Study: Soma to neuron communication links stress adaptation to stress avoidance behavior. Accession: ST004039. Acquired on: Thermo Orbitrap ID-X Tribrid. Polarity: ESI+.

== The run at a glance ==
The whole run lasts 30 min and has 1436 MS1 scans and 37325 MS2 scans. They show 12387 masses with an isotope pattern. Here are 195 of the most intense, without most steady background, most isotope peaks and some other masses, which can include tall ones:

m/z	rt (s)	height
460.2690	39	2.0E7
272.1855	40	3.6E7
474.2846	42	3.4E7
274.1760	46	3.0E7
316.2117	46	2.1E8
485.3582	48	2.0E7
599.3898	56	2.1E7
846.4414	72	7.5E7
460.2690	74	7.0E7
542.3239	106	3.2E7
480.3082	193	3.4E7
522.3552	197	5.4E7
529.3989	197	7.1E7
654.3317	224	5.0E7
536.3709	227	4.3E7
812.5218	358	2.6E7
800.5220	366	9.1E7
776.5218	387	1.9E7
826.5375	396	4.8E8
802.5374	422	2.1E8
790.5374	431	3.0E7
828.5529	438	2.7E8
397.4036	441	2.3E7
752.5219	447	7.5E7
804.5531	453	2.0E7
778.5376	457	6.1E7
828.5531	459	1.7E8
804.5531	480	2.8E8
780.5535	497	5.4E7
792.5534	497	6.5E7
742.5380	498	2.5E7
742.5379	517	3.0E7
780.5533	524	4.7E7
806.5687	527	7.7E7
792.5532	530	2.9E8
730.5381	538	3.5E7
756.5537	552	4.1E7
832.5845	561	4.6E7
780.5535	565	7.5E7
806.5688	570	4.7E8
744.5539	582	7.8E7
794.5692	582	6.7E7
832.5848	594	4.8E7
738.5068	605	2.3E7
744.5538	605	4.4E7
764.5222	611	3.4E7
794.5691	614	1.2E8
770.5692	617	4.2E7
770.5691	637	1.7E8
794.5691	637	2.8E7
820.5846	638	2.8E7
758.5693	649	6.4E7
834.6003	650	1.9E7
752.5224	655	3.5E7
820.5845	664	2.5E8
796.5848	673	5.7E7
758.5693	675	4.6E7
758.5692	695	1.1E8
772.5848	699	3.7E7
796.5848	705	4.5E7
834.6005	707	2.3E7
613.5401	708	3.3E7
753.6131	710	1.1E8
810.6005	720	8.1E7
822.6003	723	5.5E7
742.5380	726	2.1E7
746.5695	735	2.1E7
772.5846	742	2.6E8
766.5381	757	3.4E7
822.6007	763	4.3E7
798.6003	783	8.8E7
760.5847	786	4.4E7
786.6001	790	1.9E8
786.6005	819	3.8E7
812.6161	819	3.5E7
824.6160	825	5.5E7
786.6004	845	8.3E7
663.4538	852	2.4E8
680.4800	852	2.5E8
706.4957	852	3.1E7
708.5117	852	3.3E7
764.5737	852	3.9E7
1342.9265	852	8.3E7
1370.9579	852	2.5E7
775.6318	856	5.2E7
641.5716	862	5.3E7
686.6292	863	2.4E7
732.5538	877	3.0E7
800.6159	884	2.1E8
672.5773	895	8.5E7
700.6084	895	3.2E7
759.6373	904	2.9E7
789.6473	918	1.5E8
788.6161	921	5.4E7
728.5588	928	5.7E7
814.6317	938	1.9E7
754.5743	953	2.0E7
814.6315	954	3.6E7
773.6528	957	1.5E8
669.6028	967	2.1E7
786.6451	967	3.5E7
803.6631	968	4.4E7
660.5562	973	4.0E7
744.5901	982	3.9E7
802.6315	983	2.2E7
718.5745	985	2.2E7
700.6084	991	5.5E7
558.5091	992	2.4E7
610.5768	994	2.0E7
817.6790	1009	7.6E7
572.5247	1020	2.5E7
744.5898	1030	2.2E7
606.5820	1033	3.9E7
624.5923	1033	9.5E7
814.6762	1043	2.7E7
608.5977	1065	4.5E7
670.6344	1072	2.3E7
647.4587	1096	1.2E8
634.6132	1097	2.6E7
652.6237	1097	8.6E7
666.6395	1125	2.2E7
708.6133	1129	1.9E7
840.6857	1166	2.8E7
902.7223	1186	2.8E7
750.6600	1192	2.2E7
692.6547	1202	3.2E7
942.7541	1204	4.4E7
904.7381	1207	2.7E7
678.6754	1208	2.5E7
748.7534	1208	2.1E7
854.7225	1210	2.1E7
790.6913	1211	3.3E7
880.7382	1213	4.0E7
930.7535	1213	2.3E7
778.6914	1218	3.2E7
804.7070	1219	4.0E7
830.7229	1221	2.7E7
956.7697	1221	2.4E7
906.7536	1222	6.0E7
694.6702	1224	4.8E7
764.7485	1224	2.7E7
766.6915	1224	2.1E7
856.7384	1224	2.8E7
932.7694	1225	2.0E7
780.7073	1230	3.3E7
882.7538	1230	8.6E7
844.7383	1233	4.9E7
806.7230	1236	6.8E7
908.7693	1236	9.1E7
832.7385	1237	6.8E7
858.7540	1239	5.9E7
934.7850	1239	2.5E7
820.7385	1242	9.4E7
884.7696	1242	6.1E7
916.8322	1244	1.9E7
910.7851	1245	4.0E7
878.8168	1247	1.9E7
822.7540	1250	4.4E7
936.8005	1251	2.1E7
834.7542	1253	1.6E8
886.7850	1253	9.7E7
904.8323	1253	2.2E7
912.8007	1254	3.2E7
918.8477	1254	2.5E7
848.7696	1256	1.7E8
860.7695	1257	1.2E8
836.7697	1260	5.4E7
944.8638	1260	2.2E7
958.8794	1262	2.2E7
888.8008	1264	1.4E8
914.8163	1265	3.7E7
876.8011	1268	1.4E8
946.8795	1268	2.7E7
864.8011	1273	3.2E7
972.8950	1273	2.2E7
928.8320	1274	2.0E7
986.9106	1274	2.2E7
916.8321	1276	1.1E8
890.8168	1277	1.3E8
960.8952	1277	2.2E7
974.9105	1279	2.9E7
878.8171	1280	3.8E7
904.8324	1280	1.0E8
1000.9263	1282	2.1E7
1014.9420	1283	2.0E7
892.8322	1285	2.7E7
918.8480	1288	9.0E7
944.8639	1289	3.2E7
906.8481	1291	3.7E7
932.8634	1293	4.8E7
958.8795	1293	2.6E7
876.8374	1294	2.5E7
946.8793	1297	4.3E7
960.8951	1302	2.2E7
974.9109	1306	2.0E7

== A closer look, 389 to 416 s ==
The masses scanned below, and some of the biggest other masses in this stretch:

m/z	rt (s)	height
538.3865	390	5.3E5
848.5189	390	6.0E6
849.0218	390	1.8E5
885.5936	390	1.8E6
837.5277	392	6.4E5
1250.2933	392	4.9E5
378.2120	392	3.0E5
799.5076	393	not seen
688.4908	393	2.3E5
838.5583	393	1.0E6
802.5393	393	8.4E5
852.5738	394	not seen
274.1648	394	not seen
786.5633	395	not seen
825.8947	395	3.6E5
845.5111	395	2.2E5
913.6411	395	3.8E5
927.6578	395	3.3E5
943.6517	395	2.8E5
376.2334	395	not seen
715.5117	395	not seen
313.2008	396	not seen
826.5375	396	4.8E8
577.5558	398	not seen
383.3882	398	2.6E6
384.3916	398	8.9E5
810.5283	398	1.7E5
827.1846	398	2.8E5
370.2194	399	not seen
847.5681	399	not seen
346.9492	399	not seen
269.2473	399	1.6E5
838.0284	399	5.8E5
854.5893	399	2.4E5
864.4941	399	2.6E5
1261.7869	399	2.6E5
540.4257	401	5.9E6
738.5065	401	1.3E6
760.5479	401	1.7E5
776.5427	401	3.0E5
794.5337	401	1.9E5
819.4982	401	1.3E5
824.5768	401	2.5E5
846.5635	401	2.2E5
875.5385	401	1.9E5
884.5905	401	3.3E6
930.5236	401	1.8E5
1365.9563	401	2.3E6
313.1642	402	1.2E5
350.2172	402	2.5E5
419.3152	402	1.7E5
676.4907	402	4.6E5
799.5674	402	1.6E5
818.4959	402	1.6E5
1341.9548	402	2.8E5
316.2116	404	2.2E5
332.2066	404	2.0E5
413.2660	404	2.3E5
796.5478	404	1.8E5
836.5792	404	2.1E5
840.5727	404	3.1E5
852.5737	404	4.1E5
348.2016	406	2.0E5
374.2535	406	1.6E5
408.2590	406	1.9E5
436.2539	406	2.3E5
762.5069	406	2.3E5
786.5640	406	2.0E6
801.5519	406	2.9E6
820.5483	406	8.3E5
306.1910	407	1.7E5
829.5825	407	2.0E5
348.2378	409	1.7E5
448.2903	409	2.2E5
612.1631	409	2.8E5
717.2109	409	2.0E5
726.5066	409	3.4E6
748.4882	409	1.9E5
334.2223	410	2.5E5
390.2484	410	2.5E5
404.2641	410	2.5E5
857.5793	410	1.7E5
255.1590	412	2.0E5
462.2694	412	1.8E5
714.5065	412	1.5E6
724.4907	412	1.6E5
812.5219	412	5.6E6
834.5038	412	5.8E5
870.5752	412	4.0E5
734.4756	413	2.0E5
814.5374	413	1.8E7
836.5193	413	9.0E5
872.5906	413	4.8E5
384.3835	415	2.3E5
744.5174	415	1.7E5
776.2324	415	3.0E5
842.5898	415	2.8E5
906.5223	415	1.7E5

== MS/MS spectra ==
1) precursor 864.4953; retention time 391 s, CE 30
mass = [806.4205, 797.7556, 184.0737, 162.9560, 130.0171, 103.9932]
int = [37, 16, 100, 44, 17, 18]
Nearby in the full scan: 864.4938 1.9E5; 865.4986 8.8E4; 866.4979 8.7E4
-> Ion formula probably C48H76KNO8P+. This ion alone may not settle the call.
Peak assignments: 162.9560 C2H5KO4P+

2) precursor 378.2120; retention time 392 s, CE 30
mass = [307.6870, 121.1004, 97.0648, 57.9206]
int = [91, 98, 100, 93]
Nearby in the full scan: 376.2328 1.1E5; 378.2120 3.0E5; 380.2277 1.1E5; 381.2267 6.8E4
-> Composition C17H32NO8+; not identified further. This scan alone may not settle the call.
Possible structures for C17H28O8 [M+NH4]+ (probability): C(OCC(COCC1CO1)(COCC1CO1)COCC1CO1)C1CO1: 0.20; none of these: 0.80
Peak assignments: 97.0648 C6H9O+; 121.1004 C9H13+

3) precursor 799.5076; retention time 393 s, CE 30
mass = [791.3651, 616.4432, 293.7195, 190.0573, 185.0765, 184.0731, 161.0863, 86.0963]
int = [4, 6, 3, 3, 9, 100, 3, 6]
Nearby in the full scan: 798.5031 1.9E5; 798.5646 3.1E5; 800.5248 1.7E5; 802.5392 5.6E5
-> Composition C44H74NNaO8P+; not identified further. The selected precursor is its M+1 isotope peak.

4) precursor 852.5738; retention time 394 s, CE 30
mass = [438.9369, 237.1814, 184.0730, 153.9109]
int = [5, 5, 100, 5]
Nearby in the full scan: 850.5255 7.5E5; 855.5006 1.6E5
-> Ion formula probably C47H83NO10P+. Likely class: Glycerophospholipids.
Peak assignments: 184.0730 C5H15NO4P+

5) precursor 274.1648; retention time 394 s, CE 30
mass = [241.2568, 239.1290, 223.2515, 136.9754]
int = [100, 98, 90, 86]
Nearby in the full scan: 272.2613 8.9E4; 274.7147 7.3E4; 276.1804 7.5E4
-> Composition C13H24NO5+; not identified further. This scan alone may not settle the call. Much of the strong signal is not assigned to this ion.

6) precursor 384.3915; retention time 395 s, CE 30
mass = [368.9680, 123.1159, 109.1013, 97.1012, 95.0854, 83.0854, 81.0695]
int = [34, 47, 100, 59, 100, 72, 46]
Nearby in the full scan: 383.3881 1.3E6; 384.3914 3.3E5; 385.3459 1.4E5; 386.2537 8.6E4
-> C25H51O2+; most likely C25H50O2 as [M+H]+. No structure assigned. The selected precursor is its M+1 isotope peak.

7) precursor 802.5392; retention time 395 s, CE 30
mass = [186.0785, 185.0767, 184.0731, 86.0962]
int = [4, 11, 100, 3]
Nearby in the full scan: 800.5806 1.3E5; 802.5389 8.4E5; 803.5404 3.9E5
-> C46H77NO8P+; most likely C46H76NO8P as [M+H]+. No structure assigned. This scan alone may not settle the call.
Peak assignments: 184.0731 C5H15NO4P+

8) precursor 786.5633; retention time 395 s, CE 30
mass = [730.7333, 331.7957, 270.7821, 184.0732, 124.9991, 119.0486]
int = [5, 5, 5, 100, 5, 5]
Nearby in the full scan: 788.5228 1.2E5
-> C43H81NO9P+; most likely C43H80NO9P as [M+H]+. No structure assigned.
Peak assignments: 119.0486 C8H7O+; 124.9991 C2H6O4P+; 184.0732 C5H15NO4P+

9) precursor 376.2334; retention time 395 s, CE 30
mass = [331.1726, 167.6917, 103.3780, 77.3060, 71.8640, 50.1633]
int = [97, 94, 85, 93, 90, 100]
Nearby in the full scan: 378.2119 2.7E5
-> Ion formula probably C18H34NO7+. This scan alone may not settle the call. Much of the strong signal is not assigned to this ion.

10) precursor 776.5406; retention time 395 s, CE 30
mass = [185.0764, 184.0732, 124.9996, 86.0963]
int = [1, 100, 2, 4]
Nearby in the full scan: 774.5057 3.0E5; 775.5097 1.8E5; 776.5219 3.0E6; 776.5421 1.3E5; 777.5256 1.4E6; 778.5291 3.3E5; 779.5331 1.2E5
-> A weak lead: PS 35:1, C41H78NO10P, [M+H]+. The spectrum may be mixed.
Peak assignments: 184.0732 C5H15NO4P+

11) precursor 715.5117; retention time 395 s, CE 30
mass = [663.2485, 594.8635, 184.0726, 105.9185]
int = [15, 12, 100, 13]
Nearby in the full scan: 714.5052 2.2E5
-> Ion formula probably C39H73NO8P+.

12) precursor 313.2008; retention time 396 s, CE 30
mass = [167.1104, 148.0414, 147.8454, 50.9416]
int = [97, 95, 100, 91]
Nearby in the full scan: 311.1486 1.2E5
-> Ion formula probably C17H29O5+. This ion alone may not settle the call. Much of the strong signal is not assigned to this ion.

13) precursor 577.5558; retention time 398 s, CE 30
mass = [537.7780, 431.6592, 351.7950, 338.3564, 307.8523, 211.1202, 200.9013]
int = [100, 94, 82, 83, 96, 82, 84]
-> Likely inorganic or metal-containing ion.

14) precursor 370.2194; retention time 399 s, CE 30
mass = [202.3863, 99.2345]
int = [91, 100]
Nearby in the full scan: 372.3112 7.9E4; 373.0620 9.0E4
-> Ion formula probably C17H33NNaO6+. This ion alone may not settle the call. Much of the strong signal is not assigned to this ion.

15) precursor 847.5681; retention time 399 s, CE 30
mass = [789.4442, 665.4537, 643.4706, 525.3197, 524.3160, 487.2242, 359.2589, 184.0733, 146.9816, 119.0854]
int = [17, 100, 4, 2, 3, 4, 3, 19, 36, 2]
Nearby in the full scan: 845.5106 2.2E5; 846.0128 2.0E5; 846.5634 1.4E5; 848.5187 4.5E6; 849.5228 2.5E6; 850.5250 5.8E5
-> Likely the lipid PC 40:8;O (C48H80NO9P, [M+H]+). The selected precursor is its M+1 isotope peak.

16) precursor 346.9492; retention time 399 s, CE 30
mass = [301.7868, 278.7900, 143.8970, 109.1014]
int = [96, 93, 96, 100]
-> Likely inorganic or metal-containing ion.

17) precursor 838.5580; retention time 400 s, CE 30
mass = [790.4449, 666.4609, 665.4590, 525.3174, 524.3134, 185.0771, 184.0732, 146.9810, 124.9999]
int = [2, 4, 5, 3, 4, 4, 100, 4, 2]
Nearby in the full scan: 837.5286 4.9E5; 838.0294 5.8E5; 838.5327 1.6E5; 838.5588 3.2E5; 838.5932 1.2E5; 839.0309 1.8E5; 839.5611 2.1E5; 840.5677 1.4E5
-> Composition C46H81NO10P+; not identified further. Likely class: Glycerophospholipids.
Peak assignments: 184.0732 C5H15NO4P+; 524.3134 C28H47NO6P+

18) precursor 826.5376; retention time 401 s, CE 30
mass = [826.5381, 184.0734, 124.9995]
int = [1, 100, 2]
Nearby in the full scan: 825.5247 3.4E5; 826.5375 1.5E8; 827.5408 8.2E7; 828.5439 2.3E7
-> [M+H]+ of PC 40:10, C48H76NO8P.
Peak assignments: 184.0734 C5H15NO4P+; 826.5381 C48H77NO8P+ (precursor)

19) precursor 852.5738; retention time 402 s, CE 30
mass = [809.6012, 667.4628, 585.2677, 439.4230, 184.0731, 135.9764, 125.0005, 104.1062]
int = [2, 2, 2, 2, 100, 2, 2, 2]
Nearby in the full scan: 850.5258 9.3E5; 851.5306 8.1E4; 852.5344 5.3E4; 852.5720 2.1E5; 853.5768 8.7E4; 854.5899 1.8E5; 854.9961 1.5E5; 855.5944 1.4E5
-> Composition C47H83NO10P+; not identified further.
Peak assignments: 184.0731 C5H15NO4P+

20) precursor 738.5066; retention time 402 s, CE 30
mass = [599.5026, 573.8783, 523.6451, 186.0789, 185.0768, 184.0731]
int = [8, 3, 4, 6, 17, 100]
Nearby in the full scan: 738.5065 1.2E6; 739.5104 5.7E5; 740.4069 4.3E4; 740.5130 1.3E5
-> Composition C41H73NO8P+; not identified further. Likely class: Glycerophospholipids.
Peak assignments: 184.0731 C5H15NO4P+; 599.5026 C39H67O4+ loss of C2H6NO4P

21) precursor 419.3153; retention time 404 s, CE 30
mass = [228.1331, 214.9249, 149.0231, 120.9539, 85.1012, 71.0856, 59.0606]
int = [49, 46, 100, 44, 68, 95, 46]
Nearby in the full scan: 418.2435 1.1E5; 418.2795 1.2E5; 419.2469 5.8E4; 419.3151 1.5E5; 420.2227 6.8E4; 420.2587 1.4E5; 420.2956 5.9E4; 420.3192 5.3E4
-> C26H43O4+; most likely C26H42O4 as [M+H]+. No structure assigned. Likely class: Benzene and substituted derivatives.
Possible structures for C26H42O4 [M+H]+ (probability): Maxacalcitol, C=C1C(=CC=C2CCCC3(C)C2CCC3C(C)OCCC(C)(C)O)CC(O)CC1O: 0.45; Diisononyl phthalate, CC(C)CCCCCCOC(=O)c1ccccc1C(=O)OCCCCCCC(C)C: 0.07; Octyl decyl phthalate, CCCCCCCCCCOC(=O)c1ccccc1C(=O)OCCCCCCCC: 0.05; bis(4,5,5-trimethylhexyl) benzene-1,2-dicarboxylate, CC(CCCOC(=O)c1ccccc1C(=O)OCCCC(C)C(C)(C)C)C(C)(C)C: 0.03; none of these: 0.40
Peak assignments: 71.0856 C5H11+; 85.1012 C6H13+; 149.0231 C8H5O3+

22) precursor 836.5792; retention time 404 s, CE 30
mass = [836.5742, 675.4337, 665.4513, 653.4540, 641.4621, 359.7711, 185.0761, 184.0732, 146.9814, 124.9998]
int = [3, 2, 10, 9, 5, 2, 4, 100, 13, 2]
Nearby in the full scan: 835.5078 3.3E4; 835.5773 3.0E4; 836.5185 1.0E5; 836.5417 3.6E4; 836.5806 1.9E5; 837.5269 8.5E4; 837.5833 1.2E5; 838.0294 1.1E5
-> Ion formula probably C47H83NO9P+.
Peak assignments: 184.0732 C5H15NO4P+; 653.4540 C37H66O7P+ loss of C10H17NO2; 665.4513 C38H66O7P+ loss of C9H17NO2; 836.5742 C47H83NO9P+ (precursor)

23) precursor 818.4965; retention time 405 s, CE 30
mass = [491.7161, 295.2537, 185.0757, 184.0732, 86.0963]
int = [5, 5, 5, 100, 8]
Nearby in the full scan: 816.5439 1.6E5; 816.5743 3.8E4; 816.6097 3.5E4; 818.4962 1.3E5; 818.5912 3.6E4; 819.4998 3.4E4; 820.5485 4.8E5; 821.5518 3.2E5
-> A weak lead: PS 39:8, C45H72NO10P, [M+H]+. This scan alone may not settle the call.
Peak assignments: 86.0963 C5H12N+; 184.0732 C5H15NO4P+

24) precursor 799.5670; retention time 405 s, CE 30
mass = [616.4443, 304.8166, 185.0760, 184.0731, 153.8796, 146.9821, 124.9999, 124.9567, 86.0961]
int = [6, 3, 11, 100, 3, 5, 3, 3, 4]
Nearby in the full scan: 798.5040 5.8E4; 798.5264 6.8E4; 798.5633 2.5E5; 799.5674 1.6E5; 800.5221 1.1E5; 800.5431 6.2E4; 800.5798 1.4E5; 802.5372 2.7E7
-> Likely the lipid PC 36:4;O (C44H80NO9P, [M+H]+). The selected precursor is its M+1 isotope peak.

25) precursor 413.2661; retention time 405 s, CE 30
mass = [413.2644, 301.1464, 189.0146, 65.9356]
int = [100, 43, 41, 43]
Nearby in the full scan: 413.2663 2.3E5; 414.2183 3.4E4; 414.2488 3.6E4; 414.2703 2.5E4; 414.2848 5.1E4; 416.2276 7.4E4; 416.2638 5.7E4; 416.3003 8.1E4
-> Composition C24H38NaO4+; not identified further. This scan alone may not settle the call.

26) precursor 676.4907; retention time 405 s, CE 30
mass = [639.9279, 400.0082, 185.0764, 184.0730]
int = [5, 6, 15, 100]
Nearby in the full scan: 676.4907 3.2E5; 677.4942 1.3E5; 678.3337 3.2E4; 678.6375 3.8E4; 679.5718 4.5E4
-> C36H71NO8P+; most likely C36H70NO8P as [M+H]+. No structure assigned.
Peak assignments: 184.0730 C5H15NO4P+

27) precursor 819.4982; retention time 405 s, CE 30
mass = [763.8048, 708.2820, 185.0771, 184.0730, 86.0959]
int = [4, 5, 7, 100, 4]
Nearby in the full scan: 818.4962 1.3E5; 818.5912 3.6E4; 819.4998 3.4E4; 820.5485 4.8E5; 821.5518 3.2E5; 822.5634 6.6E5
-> A weak lead: PS 39:8, C45H72NO10P, [M+H]+. The selected precursor is its M+1 isotope peak.

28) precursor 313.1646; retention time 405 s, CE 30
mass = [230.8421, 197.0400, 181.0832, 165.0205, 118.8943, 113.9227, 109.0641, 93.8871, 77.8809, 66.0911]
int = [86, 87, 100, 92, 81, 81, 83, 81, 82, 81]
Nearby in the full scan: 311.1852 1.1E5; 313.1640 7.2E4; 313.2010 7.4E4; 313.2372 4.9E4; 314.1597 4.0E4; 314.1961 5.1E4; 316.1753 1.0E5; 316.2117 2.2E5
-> Ion formula probably C16H25O6+. This ion alone may not settle the call. Much of the strong signal is not assigned to this ion. The spectrum may be mixed.

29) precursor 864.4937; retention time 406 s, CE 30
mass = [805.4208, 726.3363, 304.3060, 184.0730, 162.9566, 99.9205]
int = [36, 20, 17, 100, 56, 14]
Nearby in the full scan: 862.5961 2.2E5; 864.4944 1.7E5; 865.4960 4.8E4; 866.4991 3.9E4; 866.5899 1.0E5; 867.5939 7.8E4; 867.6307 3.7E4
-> Elutes with scan 18, and the two masses fit one molecule, C48H76NO8P, as [M+H]+ there and [M+K]+ here. Likely the lipid PC 40:10 (C48H76NO8P, [M+K]+). This ion alone may not settle the call.
Peak assignments: 805.4208 C45H67KO8P+ loss of C3H9N

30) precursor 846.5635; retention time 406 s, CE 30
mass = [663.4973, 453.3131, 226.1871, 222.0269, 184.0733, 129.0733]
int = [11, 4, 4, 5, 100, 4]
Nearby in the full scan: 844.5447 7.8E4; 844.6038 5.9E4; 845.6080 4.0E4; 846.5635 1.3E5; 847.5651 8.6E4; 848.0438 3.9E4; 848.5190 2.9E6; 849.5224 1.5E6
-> C48H81NO9P+; most likely C48H80NO9P as [M+H]+. No structure assigned.
Peak assignments: 184.0733 C5H15NO4P+; 663.4973 C43H67O5+ loss of C5H14NO4P

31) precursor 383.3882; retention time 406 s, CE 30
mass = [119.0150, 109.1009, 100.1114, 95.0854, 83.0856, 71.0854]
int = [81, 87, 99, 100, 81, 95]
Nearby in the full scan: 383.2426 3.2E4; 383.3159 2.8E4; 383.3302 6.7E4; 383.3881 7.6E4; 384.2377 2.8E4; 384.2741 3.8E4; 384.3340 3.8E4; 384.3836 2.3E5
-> Composition C25H51O2+; not identified further.
Possible structures for C25H50O2 [M+H]+ (probability): Pentacosanoic acid, CCCCCCCCCCCCCCCCCCCCCCCCC(=O)O: 0.35; Ethyl tricosanoate, CCCCCCCCCCCCCCCCCCCCCCC(=O)OCC: 0.07; Methyl tetracosanoate, CCCCCCCCCCCCCCCCCCCCCCCC(=O)OC: 0.05; none of these: 0.53
Peak assignments: 71.0854 C5H11+; 83.0856 C6H11+; 95.0854 C7H11+; 109.1009 C8H13+

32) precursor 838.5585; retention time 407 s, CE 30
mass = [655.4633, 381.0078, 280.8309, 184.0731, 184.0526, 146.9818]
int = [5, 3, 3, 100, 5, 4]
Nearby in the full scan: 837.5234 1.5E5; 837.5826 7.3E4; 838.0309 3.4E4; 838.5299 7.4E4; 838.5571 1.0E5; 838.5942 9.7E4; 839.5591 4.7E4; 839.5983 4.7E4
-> Ion formula probably C46H81NO10P+. The spectrum may be mixed.
Peak assignments: 184.0731 C5H15NO4P+

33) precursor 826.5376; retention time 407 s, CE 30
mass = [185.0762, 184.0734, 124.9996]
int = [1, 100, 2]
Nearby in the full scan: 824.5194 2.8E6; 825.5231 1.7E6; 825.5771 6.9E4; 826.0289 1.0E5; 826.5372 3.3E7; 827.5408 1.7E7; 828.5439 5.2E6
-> [M+H]+ of PC 40:10, C48H76NO8P.
Peak assignments: 184.0734 C5H15NO4P+

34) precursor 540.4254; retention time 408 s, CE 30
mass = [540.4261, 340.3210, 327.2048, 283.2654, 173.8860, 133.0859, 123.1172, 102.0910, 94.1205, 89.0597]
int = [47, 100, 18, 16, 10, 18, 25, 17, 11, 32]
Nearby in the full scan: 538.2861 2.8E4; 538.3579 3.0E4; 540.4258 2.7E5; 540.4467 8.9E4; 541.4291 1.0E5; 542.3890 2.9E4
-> C31H58NO6+; most likely C31H57NO6 as [M+H]+. No structure assigned. Likely class: Fatty Acyls.
Possible structures for C31H57NO6 [M+H]+ (probability): CCCCCCCCCCCCCCCC(=O)OCCN1C(C)(C)CC(OC(=O)CCC(=O)O)CC1(C)C (in silico): 0.23; none of these: 0.77
Peak assignments: 102.0910 C5H12NO+; 123.1172 C9H15+; 340.3210 C21H42NO2+; 540.4261 C31H58NO6+ (precursor)

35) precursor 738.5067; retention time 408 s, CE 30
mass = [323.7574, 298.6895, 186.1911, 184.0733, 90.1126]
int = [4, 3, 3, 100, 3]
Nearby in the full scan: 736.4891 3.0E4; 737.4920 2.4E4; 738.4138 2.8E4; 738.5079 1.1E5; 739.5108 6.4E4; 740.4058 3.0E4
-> Composition C41H73NO8P+; not identified further. Likely class: Glycerophospholipids.
Peak assignments: 184.0733 C5H15NO4P+

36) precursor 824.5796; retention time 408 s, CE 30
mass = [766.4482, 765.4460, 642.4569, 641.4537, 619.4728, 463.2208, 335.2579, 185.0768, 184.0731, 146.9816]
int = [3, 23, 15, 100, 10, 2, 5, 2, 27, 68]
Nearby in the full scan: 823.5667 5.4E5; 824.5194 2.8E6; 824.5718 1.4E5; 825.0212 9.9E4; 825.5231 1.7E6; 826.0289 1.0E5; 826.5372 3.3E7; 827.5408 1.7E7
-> Likely the lipid PC 38:5;O (C46H82NO9P, [M+H]+). This scan alone may not settle the call. The spectrum may be mixed.
Peak assignments: 184.0731 C5H15NO4P+; 335.2579 C21H35O3+; 641.4537 C36H66O7P+ loss of C10H17NO2

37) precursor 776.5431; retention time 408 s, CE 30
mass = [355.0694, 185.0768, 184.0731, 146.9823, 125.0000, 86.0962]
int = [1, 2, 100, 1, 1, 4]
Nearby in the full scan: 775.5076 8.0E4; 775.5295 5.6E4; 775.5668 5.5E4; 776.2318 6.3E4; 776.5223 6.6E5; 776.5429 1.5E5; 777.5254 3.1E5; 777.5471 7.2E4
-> A weak lead: PS 35:1, C41H78NO10P, [M+H]+. The spectrum may be mixed.
Peak assignments: 184.0731 C5H15NO4P+

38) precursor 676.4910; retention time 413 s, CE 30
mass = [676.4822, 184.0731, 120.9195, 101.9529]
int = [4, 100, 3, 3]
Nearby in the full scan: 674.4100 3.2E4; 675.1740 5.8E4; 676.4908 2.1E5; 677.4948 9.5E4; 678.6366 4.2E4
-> C36H71NO8P+; most likely C36H70NO8P as [M+H]+. No structure assigned.
Peak assignments: 184.0731 C5H15NO4P+; 676.4822 C36H71NO8P+ (precursor)

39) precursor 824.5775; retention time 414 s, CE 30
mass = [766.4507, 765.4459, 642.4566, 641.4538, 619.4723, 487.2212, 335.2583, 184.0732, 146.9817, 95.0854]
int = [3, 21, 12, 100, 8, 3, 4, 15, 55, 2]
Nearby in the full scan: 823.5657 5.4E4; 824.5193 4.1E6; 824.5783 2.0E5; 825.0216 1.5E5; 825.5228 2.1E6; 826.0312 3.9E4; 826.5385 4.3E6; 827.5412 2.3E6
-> Likely the lipid PC 38:5;O (C46H82NO9P, [M+H]+). This scan alone may not settle the call. The spectrum may be mixed.
Peak assignments: 184.0732 C5H15NO4P+; 335.2583 C21H35O3+; 641.4538 C36H66O7P+ loss of C10H17NO2

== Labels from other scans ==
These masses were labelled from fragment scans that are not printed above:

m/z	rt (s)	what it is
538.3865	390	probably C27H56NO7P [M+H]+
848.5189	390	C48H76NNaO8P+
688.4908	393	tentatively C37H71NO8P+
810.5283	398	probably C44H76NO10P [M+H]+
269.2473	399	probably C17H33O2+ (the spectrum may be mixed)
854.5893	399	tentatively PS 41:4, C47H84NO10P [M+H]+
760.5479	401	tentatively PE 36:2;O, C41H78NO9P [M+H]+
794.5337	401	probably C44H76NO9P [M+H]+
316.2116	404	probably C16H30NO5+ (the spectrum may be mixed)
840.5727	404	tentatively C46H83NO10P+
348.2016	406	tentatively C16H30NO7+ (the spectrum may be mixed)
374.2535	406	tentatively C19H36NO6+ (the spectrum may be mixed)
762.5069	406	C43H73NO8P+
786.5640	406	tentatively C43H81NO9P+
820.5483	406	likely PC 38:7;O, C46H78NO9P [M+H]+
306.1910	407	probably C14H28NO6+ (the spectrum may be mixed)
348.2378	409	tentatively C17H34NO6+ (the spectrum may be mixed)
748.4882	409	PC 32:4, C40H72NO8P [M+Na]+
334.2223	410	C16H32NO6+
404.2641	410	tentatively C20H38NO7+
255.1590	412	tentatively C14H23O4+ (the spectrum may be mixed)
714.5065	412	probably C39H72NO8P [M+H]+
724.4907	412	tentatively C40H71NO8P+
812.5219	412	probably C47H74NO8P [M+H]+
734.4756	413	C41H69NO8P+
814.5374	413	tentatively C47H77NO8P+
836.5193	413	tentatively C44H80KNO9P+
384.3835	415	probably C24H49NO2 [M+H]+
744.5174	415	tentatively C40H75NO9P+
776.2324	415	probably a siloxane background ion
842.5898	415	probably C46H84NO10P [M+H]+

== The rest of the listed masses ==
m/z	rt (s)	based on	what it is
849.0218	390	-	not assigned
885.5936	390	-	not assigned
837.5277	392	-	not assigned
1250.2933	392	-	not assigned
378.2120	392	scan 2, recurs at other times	probably C17H32NO8+ (perhaps background, or a peak's tail)
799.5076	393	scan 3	perhaps an isotope peak of C44H74NNaO8P+ (not in the survey scan, so doubtful)
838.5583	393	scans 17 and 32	C46H81NO10P+
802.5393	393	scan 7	probably C46H76NO8P [M+H]+
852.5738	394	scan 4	tentatively C47H83NO10P+ (not in the survey scan, so doubtful)
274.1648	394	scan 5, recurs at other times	probably C13H24NO5+ (the spectrum may be mixed) (not in the survey scan, so doubtful) (perhaps background, or a peak's tail)
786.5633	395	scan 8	probably C43H80NO9P [M+H]+ (not in the survey scan, so doubtful)
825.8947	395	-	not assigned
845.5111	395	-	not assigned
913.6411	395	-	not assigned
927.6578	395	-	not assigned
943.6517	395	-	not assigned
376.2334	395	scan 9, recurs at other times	tentatively C18H34NO7+ (the spectrum may be mixed) (not in the survey scan, so doubtful) (perhaps background, or a peak's tail)
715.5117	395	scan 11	perhaps an isotope peak of C39H73NO8P+ (not in the survey scan, so doubtful)
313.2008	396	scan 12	tentatively C17H29O5+ (the spectrum may be mixed) (not in the survey scan, so doubtful)
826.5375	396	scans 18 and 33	PC 40:10, C48H76NO8P [M+H]+
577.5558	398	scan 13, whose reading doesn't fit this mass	not assigned
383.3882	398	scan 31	C25H51O2+
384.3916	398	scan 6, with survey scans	probably an isotope peak of 383.3882
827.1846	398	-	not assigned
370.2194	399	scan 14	tentatively C17H33NNaO6+ (the spectrum may be mixed) (not in the survey scan, so doubtful)
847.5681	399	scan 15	perhaps an isotope peak of C48H81NO9P+ (not in the survey scan, so doubtful)
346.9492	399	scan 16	probably an inorganic or metal-containing ion (not in the survey scan, so doubtful)
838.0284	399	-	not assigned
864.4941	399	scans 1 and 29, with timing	probably [M+K]+ of the molecule that gives 826.5375 (PC 40:10)
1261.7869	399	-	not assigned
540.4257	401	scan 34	probably C31H57NO6 [M+H]+
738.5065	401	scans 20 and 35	C41H73NO8P+
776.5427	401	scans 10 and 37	tentatively PS 35:1, C41H78NO10P [M+H]+ (the spectrum may be mixed)
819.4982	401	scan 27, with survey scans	probably an isotope peak of 818.4959
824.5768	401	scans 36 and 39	likely PC 38:5;O, C46H82NO9P [M+H]+ (the spectrum may be mixed)
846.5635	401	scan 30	probably C48H80NO9P [M+H]+
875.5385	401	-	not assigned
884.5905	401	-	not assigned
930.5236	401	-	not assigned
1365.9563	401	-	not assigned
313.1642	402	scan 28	tentatively C16H25O6+ (the spectrum may be mixed)
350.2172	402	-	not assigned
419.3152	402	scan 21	probably C26H42O4 [M+H]+
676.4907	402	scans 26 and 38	probably C36H70NO8P [M+H]+
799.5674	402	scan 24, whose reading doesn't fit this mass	not assigned
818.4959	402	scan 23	tentatively PS 39:8, C45H72NO10P [M+H]+
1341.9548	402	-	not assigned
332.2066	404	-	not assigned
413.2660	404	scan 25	probably C24H38NaO4+
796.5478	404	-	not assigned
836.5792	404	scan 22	tentatively C47H83NO9P+
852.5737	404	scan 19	C47H83NO10P+
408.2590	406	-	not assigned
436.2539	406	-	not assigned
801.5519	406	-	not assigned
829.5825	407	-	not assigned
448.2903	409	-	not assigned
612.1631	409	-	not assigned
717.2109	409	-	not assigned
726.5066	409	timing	probably [M+H]+ of the molecule that gives 748.4882 (PC 32:4)
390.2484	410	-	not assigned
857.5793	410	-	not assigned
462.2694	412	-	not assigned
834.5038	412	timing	probably [M+Na]+ of the molecule that gives 812.5219 (C47H74NO8P)
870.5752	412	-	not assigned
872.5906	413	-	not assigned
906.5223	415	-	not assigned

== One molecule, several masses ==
- At 396 s, 2 masses probably come from one molecule, PC 40:10 (C48H76NO8P): 826.5375 [M+H]+ and 864.4941 [M+K]+.
- At 409 s, 2 masses probably come from one molecule, PC 32:4 (C40H72NO8P): 748.4882 [M+Na]+ and 726.5066 [M+H]+.
- At 412 s, 2 masses probably come from one molecule, C47H74NO8P: 812.5219 [M+H]+ and 834.5038 [M+Na]+.